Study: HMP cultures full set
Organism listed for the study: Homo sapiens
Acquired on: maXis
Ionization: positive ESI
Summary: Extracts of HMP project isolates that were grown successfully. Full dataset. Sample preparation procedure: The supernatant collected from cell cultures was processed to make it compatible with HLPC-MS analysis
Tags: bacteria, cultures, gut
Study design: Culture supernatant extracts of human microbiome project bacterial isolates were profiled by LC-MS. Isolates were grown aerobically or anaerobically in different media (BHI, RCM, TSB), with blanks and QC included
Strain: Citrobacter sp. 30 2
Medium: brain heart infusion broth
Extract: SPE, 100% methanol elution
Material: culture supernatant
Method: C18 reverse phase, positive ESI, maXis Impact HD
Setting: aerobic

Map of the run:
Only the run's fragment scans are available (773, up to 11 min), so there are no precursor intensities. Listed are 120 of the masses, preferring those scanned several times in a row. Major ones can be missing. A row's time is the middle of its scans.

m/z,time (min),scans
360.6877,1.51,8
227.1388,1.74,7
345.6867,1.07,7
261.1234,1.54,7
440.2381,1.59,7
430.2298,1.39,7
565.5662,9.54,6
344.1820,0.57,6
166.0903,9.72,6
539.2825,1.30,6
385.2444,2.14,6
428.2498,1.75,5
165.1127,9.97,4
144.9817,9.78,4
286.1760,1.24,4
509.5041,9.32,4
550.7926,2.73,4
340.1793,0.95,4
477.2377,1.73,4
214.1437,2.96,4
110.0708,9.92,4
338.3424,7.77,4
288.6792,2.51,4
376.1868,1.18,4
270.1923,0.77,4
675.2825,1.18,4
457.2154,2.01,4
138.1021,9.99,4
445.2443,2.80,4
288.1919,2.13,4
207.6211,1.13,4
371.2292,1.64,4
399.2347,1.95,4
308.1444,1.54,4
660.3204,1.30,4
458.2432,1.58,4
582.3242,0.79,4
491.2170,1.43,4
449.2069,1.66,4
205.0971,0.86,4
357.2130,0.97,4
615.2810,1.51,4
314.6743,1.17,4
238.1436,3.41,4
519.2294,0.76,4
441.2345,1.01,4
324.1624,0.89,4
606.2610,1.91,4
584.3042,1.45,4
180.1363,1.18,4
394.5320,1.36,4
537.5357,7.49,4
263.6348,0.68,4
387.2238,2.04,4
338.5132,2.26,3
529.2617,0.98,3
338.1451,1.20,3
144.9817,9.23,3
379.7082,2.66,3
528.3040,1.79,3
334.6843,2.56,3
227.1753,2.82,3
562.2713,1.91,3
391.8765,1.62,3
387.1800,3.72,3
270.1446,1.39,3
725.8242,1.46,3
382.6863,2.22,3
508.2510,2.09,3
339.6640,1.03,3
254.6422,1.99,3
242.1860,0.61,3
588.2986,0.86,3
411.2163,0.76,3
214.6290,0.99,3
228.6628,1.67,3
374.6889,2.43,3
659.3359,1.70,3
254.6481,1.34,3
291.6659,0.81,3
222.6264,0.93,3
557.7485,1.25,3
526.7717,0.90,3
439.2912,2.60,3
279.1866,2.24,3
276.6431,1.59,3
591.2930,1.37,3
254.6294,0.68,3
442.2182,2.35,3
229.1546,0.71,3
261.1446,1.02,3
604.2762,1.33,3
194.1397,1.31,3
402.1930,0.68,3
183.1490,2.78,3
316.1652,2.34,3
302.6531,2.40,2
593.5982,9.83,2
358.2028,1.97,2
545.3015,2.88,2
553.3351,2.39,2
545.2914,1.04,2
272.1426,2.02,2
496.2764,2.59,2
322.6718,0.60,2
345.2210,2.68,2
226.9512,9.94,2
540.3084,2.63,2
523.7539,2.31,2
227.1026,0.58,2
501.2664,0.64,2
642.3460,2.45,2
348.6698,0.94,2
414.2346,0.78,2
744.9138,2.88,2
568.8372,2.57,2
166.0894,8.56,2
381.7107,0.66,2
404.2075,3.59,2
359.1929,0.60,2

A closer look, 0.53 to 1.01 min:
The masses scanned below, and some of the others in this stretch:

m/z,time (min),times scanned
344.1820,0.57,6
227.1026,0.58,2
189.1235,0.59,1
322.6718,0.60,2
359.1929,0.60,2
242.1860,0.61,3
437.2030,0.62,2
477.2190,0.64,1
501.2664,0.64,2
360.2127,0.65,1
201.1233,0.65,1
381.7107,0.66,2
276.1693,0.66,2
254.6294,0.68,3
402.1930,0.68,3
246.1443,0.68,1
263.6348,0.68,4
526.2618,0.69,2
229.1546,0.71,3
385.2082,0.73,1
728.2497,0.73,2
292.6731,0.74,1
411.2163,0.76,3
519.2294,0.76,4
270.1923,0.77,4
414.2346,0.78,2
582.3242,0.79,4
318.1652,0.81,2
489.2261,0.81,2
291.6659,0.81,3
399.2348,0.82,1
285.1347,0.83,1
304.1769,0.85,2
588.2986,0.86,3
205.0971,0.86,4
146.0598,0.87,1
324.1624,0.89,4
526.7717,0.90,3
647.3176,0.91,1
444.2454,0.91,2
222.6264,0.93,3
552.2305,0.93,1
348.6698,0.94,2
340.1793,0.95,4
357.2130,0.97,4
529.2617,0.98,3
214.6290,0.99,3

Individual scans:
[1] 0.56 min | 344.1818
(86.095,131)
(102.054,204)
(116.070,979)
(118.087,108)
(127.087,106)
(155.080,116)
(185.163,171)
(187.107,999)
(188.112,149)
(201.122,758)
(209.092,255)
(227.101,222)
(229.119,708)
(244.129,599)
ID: Tentative composition C15H26N3O6+. Confidence 0.87.
Peak assignments: 244.129: C10H18N3O4+; 229.119: C10H17N2O4+; 227.101: C10H15N2O4+; 209.092: C10H13N2O3+; 201.122: C9H17N2O3+; 187.107: C8H15N2O3+; 185.163: C10H21N2O+; 127.087: C6H11N2O+; 118.087: C5H12NO2+; 116.070: C5H10NO2+; 102.054: C4H8NO2+; 86.095: C5H12N+

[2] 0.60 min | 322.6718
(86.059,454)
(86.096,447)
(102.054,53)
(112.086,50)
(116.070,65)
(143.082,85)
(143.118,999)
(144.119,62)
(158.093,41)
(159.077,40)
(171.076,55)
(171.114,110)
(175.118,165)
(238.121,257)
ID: By mass alone: 116.070 C5H10NO2+, 102.054 C4H8NO2+, 86.096 C5H12N+, 86.059 C4H8NO+. No confident formula. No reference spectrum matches.

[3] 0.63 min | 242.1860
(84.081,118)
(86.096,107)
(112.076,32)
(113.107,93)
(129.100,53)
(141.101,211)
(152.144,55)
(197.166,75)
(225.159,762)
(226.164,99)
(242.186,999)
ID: Likely formula C12H23N3O2 ([M+H]+, ion C12H24N3O2+). Confidence 0.73.
Peak assignments: 242.186: C12H24N3O2+ (precursor); 225.159: C12H21N2O2+ (loss of NH3); 152.144: C10H18N+ (loss of C2H6N2O2); 113.107: C6H13N2+; 112.076: C6H10NO+; 86.096: C5H12N+; 84.081: C5H10N+
Possible structures for C12H23N3O2 [M+H]+ (probability): 0.40 3-(4-aminobutyl)-6-(2-methylpropyl)piperazine-2,5-dione, CC(C)CC1NC(=O)C(CCCCN)NC1=O; 0.10 3-(4-aminobutyl)-6-[(2S)-butan-2-yl]piperazine-2,5-dione, CCC(C)C1NC(=O)C(CCCCN)NC1=O (in silico); 0.50 not listed

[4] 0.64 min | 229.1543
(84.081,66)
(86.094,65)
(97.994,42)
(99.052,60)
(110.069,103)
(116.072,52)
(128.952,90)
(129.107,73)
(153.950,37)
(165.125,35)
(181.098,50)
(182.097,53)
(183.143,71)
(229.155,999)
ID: The ion is C11H21N2O3+. A better scan would help confirm this.

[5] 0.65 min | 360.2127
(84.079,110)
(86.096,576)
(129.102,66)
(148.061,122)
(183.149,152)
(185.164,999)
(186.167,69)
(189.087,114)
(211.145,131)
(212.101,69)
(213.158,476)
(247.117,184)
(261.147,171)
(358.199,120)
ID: Likely formula C16H29N3O6 ([M+H]+, ion C16H30N3O6+). Confidence 0.93.
Peak assignments: 261.147: C14H19N3O2+•; 247.117: C11H19O6+; 213.158: C11H21N2O2+; 212.101: C9H14N3O3+; 211.145: C11H19N2O2+; 189.087: C7H13N2O4+; 185.164: C10H21N2O+; 183.149: C10H19N2O+; 129.102: C6H13N2O+; 86.096: C5H12N+; 84.079: C5H10N+
Possible structures for C16H29N3O6 [M+H]+ (probability): 0.18 Leu-Val-Glu, CC(C)CC(N)C(=O)NC(C(=O)NC(CCC(=O)O)C(=O)O)C(C)C; 0.09 Ile-Val-Glu, CCC(C)C(N)C(=O)NC(C(=O)NC(CCC(=O)O)C(=O)O)C(C)C; 0.04 Val-Leu-Glu, CC(C)CC(NC(=O)C(N)C(C)C)C(=O)NC(CCC(=O)O)C(=O)O; 0.69 not listed

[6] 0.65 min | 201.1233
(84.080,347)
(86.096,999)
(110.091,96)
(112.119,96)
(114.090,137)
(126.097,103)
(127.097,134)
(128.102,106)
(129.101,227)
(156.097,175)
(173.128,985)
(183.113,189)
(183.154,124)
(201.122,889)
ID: Likely formula C9H16N2O3 ([M+H]+, ion C9H17N2O3+). Confidence 0.79. Class: Carboxylic acids and derivatives.
Peak assignments: 201.122: C9H17N2O3+ (precursor); 183.113: C9H15N2O2+ (loss of H2O); 173.128: C8H17N2O2+ (loss of CO); 129.101: C6H13N2O+ (loss of C3H4O2); 114.090: C6H12NO+ (loss of C3H5NO2); 86.096: C5H12N+; 84.080: C5H10N+
Possible structures (probability): 0.13 Serylleucine, CC(C)CC(NC(=O)C(N)CO)C(=O)O as [M+H-H2O]+; 0.09 CC(C)CC1N=C(O)C(CO)N=C1O as [M+H]+; 0.03 Cyclo-(Ile-Ser), CCC(C)C1NC(=O)C(CO)NC1=O as [M+H]+; 0.75 not listed

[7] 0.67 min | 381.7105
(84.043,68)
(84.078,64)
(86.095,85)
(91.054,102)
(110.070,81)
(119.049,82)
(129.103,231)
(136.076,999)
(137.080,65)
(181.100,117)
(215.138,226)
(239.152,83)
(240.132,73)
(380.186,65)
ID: By mass alone: 129.103 C6H13N2O+, 91.054 C7H7+, 86.095 C5H12N+. No confident formula. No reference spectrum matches.

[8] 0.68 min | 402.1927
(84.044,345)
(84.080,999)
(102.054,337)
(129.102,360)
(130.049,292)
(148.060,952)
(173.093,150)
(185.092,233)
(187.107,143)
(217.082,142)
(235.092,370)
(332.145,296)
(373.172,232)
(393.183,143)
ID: By mass alone: 102.054 C4H8NO2+, 84.080 C5H10N+. No confident formula. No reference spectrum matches.

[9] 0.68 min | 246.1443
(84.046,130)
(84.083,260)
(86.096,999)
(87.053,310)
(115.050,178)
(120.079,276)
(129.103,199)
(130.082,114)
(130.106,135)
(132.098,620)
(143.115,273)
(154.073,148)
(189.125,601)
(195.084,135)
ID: Likely formula C10H19N3O4 ([M+H]+, ion C10H20N3O4+).

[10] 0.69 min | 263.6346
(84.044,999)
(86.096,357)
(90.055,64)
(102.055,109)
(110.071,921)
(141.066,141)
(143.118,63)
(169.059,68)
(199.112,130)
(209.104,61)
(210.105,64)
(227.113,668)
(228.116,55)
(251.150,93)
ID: No confident formula. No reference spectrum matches.

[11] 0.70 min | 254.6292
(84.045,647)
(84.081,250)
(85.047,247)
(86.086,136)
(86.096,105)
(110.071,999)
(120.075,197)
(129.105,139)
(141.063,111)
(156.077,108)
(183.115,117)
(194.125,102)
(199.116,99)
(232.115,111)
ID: No confident formula. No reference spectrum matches.

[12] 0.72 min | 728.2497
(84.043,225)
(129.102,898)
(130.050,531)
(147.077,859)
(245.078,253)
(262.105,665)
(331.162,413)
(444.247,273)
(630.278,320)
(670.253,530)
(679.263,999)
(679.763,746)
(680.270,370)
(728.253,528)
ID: By mass alone: 130.050 C5H8NO3+. No confident formula. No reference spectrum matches.

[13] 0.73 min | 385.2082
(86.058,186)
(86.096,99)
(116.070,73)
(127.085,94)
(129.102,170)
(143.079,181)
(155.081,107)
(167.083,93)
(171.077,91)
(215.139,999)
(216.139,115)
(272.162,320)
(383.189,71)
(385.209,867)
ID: Tentative composition C17H29N4O6+. Another ion of the same compound would help confirm this. Confidence 0.70.
Peak assignments: 385.209: C17H29N4O6+ (precursor); 216.139: C14H18NO+; 215.139: C10H19N2O3+; 171.077: C7H11N2O3+; 155.081: C7H11N2O2+; 129.102: C6H13N2O+; 127.085: C6H11N2O+; 116.070: C5H10NO2+; 86.096: C5H12N+

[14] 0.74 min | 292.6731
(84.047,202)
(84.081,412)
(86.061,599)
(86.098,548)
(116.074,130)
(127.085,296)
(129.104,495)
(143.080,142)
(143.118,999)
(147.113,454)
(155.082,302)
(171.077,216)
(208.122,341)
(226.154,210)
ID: By mass alone: 86.061 C4H8NO+, 84.081 C5H10N+. No confident formula. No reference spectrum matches.

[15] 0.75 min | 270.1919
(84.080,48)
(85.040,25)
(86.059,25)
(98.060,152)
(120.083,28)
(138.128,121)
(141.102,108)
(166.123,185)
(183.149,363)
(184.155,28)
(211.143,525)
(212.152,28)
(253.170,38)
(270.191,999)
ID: [M+H]+ of C12H23N5O2; a weak lead is cyclo(L-Leu-Arg), CC(C)CC1NC(=O)C(CCCNC(=N)N)NC1=O or something close to it. Confidence 0.52.
Peak assignments: 270.191: C12H24N5O2+ (precursor); 211.143: C11H19N2O2+ (loss of CH5N3); 183.149: C10H19N2O+ (loss of C2H5N3O); 166.123: C10H16NO+; 141.102: C7H13N2O+; 138.128: C9H16N+; 98.060: C5H8NO+; 86.059: C4H8NO+; 85.040: C3H5N2O+; 84.080: C5H10N+
Possible structures for C12H23N5O2 [M+H]+ (probability): 0.44 cyclo(L-Leu-Arg), CC(C)CC1NC(=O)C(CCCNC(=N)N)NC1=O; 0.07 CCC(C)C1NC(=O)C(CCCNC(=N)N)NC1=O (in silico); 0.49 not listed

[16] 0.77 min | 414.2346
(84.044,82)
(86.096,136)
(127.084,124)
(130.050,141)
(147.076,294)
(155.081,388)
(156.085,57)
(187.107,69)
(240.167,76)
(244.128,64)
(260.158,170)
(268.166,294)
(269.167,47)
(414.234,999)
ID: [M+H]+ of C18H31N5O6; a weak lead is CC(C)CC(NC(=O)CNC(=O)C1CCCN1)C(=O)NC(CCC(N)=O)C(=O)O or something close to it. Confidence 0.50.
Peak assignments: 414.234: C18H32N5O6+ (precursor); 268.166: C13H22N3O3+; 260.158: C11H22N3O4+; 244.128: C10H18N3O4+; 240.167: C7H22N5O4+; 187.107: C8H15N2O3+; 155.081: C7H11N2O2+; 147.076: C5H11N2O3+; 130.050: C5H8NO3+; 86.096: C5H12N+; 84.044: C4H6NO+
Possible structures for C18H31N5O6 [M+H]+ (probability): 0.23 CC(C)CC(NC(=O)CNC(=O)C1CCCN1)C(=O)NC(CCC(N)=O)C(=O)O; 0.04 CCC(C)C(NC(=O)CNC(=O)C1CCCN1)C(=O)NC(CCC(N)=O)C(=O)O (in silico); 0.73 not listed

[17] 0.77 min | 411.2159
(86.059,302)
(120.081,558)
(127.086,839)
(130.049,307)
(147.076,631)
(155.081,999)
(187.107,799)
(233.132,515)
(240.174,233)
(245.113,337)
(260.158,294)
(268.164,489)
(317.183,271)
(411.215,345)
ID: By mass alone: 130.049 C5H8NO3+, 120.081 C8H10N+, 86.059 C4H8NO+. No confident formula. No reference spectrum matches.

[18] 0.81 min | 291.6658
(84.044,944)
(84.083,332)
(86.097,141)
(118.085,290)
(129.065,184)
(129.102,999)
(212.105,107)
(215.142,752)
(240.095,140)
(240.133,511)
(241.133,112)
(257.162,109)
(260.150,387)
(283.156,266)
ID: By mass alone: 86.097 C5H12N+, 84.044 C4H6NO+. No confident formula. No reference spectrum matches.

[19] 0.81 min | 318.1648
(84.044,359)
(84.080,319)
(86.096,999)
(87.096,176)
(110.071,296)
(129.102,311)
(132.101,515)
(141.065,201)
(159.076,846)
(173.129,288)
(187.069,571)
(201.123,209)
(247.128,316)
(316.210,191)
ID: Likely formula C13H23N3O6 ([M+H]+, ion C13H24N3O6+). Confidence 0.79.
Peak assignments: 247.128: C10H19N2O5+ (loss of C3H5NO); 201.123: C9H17N2O3+; 173.129: C8H17N2O2+; 159.076: C6H11N2O3+; 141.065: C6H9N2O2+; 132.101: C6H14NO2+; 129.102: C6H13N2O+; 110.071: C5H8N3+; 86.096: C5H12N+; 84.080: C5H10N+; 84.044: C4H6NO+
Possible structures for C13H23N3O6 [M+H]+ (probability): 0.14 Ala-Asp-Leu, CC(C)CC(NC(=O)C(CC(=O)O)NC(=O)C(C)N)C(=O)O; 0.11 Gly-Glu-Leu, CC(C)CC(NC(=O)C(CCC(=O)O)NC(=O)CN)C(=O)O; 0.08 Leu-Glu-Gly, CC(C)CC(N)C(=O)NC(CCC(=O)O)C(=O)NCC(=O)O; 0.07 Glu-Gly-Leu, CC(C)CC(NC(=O)CNC(=O)C(N)CCC(=O)O)C(=O)O; 0.05 Gly-Glu-Ile, CCC(C)C(NC(=O)C(CCC(=O)O)NC(=O)CN)C(=O)O; 0.55 not listed

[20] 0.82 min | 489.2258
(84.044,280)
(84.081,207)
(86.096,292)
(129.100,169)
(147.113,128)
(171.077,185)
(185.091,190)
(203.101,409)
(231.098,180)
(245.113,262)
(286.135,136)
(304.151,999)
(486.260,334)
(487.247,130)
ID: By mass alone: 86.096 C5H12N+, 84.081 C5H10N+. No confident formula. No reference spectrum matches.

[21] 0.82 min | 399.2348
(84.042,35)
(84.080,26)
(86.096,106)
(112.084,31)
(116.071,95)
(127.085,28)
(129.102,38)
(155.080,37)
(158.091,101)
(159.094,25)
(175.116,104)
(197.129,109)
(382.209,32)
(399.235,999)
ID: Likely formula C17H30N6O5 ([M+H]+, ion C17H31N6O5+). Confidence 0.92.
Peak assignments: 399.235: C17H31N6O5+ (precursor); 382.209: C17H28N5O5+ (loss of NH3); 197.129: C10H17N2O2+; 158.091: C6H12N3O2+; 155.080: C5H9N5O+•; 129.102: C6H13N2O+; 116.071: C5H10NO2+; 86.096: C5H12N+; 84.080: C5H10N+
Possible structures for C17H30N6O5 [M+H]+ (probability): 0.13 CC(C)CC(NC(=O)C1CCC(=O)N1)C(=O)NC(CCCN=C(N)N)C(=O)O; 0.08 Pyroglutamylisoleucylarginine, CCC(C)C(NC(=O)C1CCC(=O)N1)C(=O)NC(CCCN=C(N)N)C(=O)O; 0.79 not listed

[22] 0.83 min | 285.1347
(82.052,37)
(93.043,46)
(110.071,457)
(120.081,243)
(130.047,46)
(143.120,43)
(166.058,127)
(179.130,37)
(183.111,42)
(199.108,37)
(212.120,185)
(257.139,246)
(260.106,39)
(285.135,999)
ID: Likely formula C15H16N4O2 ([M+H]+, ion C15H17N4O2+). Confidence 0.75. Class: Carboxylic acids and derivatives.
Peak assignments: 285.135: C15H17N4O2+ (precursor); 257.139: C14H17N4O+ (loss of CO); 120.081: C8H10N+; 110.071: C5H8N3+; 93.043: C5H5N2+
Possible structures for C15H16N4O2 [M+H]+ (probability): 0.38 CYCLO(-HIS-PHE), O=C1NC(Cc2cnc[nH]2)C(=O)NC1Cc1ccccc1; 0.62 not listed

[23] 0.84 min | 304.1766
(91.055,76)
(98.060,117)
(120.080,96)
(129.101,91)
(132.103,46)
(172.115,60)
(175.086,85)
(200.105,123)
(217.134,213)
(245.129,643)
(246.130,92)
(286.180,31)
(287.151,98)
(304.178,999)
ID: Likely N=C(N)NCCCC1NC(=O)C(Cc2ccccc2)NC1=O or a close isomer (C15H21N5O2, [M+H]+). Confidence 0.72.
Peak assignments: 304.178: C15H22N5O2+ (precursor); 287.151: C15H19N4O2+ (loss of NH3); 245.129: C14H17N2O2+ (loss of CH5N3); 217.134: C13H17N2O+ (loss of C2H5N3O); 200.105: C11H12N4+•; 175.086: C10H11N2O+; 120.080: C8H10N+; 98.060: C5H8NO+; 91.055: C7H7+

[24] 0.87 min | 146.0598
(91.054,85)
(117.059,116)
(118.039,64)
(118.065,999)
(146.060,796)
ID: The ion is C9H8NO+. A better scan would help confirm this. Confidence 0.98.
Peak assignments: 146.060: C9H8NO+ (precursor); 118.065: C8H8N+ (loss of CO); 91.054: C7H7+ (loss of C2HNO)

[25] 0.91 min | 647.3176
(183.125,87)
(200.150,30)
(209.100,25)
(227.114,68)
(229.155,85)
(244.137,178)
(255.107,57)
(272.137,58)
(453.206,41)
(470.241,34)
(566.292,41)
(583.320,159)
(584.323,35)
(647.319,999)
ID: Tentative composition C26H47N8O9S+. Confidence 0.82.
Peak assignments: 647.319: C26H47N8O9S+ (precursor); 229.155: C11H21N2O3+; 227.114: C9H15N4O3+; 200.150: C8H18N5O+

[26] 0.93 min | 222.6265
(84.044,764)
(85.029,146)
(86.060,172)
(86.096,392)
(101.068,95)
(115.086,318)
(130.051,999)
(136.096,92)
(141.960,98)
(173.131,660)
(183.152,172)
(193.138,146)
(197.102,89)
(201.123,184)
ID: No confident formula. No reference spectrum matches.

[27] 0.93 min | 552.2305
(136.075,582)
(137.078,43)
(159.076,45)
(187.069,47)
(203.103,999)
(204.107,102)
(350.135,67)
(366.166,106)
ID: [M+H]+ of C24H33N5O10; a weak lead is CC(NC(=O)C(N)CC(=O)O)C(=O)NC(Cc1ccc(O)cc1)C(=O)N1CCCC1C(=O)NC(CO)C(=O)O or something close to it. Confidence 0.55.
Peak assignments: 366.166: C17H24N3O6+; 350.135: C16H20N3O6+; 203.103: C8H15N2O4+; 159.076: C6H11N2O3+; 136.075: C8H10NO+

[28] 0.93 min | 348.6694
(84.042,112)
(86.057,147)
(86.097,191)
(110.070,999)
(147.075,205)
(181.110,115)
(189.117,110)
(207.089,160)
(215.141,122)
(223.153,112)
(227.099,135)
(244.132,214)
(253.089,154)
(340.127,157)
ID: By mass alone: 86.097 C5H12N+. No confident formula. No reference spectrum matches.

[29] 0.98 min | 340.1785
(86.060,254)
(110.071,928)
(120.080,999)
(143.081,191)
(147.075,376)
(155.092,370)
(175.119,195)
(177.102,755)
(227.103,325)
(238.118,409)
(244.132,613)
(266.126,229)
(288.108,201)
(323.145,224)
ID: Likely Alogliptin, Cn1c(=O)cc(N2CCCC(N)C2)n(Cc2ccccc2C#N)c1=O or a close isomer (C18H21N5O2, [M+H]+). A better scan would help confirm this. Confidence 0.74.
Peak assignments: 266.126: C16H16N3O+ (loss of C2H6N2O); 244.132: C15H18NO2+ (loss of C3H4N4); 227.103: C13H13N3O+•; 177.102: C10H13N2O+; 175.119: C6H15N4O2+; 155.092: C6H11N4O+; 143.081: C6H11N2O2+; 120.080: C8H10N+; 110.071: C5H8N3+; 86.060: C4H8NO+
Possible structures for C18H21N5O2 [M+H]+ (probability): 0.40 Alogliptin, Cn1c(=O)cc(N2CCCC(N)C2)n(Cc2ccccc2C#N)c1=O; 0.60 not listed

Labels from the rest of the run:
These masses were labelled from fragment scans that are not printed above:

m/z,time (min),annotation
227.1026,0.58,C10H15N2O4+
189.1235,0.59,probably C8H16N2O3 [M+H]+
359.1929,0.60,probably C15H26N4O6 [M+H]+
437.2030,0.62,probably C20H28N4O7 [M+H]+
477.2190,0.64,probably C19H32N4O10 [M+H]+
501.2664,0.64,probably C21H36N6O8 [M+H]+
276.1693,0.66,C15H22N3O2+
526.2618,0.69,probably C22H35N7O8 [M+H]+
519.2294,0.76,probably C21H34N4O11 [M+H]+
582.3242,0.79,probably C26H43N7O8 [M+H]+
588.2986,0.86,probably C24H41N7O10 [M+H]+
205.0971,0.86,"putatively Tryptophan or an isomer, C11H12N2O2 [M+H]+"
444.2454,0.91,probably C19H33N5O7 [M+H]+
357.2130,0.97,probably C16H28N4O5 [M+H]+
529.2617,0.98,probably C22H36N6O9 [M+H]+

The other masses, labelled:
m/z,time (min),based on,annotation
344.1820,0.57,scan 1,tentatively C15H26N3O6+
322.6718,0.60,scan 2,no label
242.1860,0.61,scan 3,probably C12H23N3O2 [M+H]+
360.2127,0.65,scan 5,probably C16H29N3O6 [M+H]+
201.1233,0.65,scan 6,probably C9H16N2O3 [M+H]+
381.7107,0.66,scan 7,no label
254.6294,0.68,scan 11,no label
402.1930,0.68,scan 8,no label
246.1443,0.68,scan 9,probably C10H19N3O4 [M+H]+
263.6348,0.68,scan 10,no label
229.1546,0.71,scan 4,probably C11H21N2O3+
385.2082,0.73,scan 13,tentatively C17H29N4O6+
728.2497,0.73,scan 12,no label
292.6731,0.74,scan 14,no label
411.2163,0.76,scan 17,no label
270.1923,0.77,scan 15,"tentatively cyclo(L-Leu-Arg) or an isomer, C12H23N5O2 [M+H]+"
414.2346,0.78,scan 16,"tentatively CC(C)CC(NC(=O)CNC(=O)C1CCCN1)C(=O)NC(CCC(N)=O)C(=O)O or an isomer, C18H31N5O6 [M+H]+"
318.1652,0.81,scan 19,probably C13H23N3O6 [M+H]+
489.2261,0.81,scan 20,no label
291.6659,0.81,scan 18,no label
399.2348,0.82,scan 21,probably C17H30N6O5 [M+H]+
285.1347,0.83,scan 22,probably C15H16N4O2 [M+H]+
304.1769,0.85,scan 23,"likely N=C(N)NCCCC1NC(=O)C(Cc2ccccc2)NC1=O or an isomer, C15H21N5O2 [M+H]+"
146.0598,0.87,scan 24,probably C9H8NO+
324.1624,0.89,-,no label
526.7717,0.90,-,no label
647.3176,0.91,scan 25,tentatively C26H47N8O9S+
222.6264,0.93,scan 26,no label
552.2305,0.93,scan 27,"tentatively CC(NC(=O)C(N)CC(=O)O)C(=O)NC(Cc1ccc(O)cc1)C(=O)N1CCCC1C(=O)NC(CO)C(=O)O or an isomer, C24H33N5O10 [M+H]+"
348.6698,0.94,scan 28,no label
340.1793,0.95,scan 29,"likely Alogliptin or an isomer, C18H21N5O2 [M+H]+"
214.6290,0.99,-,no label